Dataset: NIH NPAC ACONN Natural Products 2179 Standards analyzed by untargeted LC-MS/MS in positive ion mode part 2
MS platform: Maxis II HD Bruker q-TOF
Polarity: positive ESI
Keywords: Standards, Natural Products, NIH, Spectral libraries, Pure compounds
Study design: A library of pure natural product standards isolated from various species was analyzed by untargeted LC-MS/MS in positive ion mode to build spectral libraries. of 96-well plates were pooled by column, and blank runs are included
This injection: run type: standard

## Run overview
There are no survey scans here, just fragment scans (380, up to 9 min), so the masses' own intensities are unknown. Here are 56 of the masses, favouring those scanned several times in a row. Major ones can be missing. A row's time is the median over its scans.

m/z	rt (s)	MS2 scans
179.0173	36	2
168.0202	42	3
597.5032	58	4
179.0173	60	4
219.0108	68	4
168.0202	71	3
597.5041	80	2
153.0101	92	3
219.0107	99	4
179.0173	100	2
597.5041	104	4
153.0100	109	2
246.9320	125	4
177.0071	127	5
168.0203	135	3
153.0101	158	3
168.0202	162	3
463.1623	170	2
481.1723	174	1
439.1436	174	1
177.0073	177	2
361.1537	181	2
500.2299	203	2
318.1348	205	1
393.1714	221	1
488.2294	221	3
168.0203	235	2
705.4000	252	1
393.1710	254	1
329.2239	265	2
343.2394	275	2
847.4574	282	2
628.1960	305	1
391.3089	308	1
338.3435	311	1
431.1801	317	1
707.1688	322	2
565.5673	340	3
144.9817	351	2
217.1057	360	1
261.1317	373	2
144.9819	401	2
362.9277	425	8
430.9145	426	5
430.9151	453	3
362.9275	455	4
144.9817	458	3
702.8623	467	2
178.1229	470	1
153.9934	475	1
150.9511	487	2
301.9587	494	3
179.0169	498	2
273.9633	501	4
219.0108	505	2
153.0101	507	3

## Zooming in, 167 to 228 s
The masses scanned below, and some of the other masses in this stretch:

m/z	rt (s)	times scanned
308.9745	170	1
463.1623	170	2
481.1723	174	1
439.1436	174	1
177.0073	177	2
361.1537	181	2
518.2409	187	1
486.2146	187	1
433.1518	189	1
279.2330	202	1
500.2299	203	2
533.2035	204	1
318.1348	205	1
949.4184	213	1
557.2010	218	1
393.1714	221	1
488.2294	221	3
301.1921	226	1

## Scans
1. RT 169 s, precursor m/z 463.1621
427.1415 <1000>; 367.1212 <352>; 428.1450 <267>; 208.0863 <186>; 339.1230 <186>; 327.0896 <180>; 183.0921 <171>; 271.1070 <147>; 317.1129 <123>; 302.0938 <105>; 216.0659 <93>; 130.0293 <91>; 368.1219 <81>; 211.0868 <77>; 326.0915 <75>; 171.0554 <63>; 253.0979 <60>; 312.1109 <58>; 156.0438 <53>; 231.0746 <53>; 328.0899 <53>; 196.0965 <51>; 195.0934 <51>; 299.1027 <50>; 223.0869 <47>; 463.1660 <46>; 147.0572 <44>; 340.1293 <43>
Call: Ion C24H23N4O6+, likely [M+H]+ of C24H22N4O6; structure open. Likely class: Carboxylic acids and derivatives.

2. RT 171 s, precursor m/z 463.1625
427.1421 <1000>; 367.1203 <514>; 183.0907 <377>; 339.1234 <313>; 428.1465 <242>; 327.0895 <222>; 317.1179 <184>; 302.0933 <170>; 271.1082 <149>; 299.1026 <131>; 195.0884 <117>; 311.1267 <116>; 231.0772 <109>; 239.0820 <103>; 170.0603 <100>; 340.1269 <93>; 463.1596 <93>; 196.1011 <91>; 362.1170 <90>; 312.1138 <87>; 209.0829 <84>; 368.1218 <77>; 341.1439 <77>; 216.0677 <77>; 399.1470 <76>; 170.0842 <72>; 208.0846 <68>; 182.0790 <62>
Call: Ion C24H23N4O6+, likely [M+H]+ of C24H22N4O6; structure open.

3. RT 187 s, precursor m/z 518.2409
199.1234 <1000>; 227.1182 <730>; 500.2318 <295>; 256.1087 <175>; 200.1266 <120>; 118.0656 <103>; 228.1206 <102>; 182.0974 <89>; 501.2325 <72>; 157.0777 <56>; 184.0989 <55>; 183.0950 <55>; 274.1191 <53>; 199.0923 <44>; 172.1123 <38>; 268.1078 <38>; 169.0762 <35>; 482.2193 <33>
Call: Ion C28H32N5O5+, likely [M+H]+ of C28H31N5O5; structure open. Likely class: Diazanaphthalenes.

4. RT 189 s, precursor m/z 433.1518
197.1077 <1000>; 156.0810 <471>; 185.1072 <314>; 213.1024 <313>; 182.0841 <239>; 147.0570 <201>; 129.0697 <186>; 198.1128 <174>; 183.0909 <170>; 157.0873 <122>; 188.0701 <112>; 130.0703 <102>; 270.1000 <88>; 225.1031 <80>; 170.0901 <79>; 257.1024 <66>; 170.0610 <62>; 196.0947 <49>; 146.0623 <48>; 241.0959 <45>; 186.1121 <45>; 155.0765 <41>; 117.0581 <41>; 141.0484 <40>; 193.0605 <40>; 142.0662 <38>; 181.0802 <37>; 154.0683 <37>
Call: Assigned product ions: 213.1024 C13H13N2O+, 197.1077 C13H13N2+, 185.1072 C12H13N2+, 156.0810 C11H10N+, 147.0570 C8H7N2O+, 129.0697 C10H9+. Ion C23H21N4O5+, likely [M+H]+ of C23H20N4O5; structure open.

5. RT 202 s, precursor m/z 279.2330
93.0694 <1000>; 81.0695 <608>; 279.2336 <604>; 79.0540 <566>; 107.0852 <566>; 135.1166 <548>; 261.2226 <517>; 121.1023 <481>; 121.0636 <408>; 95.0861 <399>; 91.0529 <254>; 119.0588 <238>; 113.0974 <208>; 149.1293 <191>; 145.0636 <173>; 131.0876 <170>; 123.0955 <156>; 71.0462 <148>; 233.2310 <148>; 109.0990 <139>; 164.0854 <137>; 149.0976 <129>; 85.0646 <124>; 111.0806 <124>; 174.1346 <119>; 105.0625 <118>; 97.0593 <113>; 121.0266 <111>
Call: Composition C18H31O2+; not identified further.

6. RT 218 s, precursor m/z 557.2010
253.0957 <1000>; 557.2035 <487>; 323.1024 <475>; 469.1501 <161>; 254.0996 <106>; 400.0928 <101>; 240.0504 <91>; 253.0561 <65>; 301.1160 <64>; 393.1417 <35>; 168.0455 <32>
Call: [M+Na]+ of C28H30N4O7: COC(=O)C(CC1(OC(=O)C(C)C)c2ccccc2N2C(=O)C(C)(C)N(O)C21)n1cnc2ccccc2c1=O.
Chance of each structure for C28H30N4O7 [M+Na]+: 1.00 COC(=O)C(CC1(OC(=O)C(C)C)c2ccccc2N2C(=O)C(C)(C)N(O)C21)n1cnc2ccccc2c1=O; 0.00 something else

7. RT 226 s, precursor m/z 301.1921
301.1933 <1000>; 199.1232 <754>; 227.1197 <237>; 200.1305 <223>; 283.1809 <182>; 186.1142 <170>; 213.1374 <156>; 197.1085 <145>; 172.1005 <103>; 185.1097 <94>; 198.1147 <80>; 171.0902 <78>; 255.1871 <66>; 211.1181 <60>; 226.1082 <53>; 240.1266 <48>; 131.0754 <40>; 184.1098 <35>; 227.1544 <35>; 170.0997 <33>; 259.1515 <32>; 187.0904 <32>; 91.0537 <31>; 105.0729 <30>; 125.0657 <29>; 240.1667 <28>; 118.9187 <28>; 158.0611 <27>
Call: Peaks explained: 283.1809 C18H23N2O+, 227.1197 C14H15N2O+, 199.1232 C13H15N2+. Ion C18H25N2O2+, likely [M+H]+ of C18H24N2O2; structure open.

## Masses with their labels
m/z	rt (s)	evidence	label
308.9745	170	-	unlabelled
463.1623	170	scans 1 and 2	probably C24H22N4O6 [M+H]+
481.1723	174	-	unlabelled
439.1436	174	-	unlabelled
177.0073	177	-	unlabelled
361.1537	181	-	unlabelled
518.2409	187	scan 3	probably C28H31N5O5 [M+H]+
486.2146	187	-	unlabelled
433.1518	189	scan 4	probably C23H20N4O5 [M+H]+
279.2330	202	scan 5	C18H31O2+
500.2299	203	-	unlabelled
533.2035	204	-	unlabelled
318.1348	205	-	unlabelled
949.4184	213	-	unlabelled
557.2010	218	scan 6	COC(=O)C(CC1(OC(=O)C(C)C)c2ccccc2N2C(=O)C(C)(C)N(O)C21)n1cnc2ccccc2c1=O, C28H30N4O7 [M+Na]+
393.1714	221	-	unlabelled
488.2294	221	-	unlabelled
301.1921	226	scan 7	probably C18H24N2O2 [M+H]+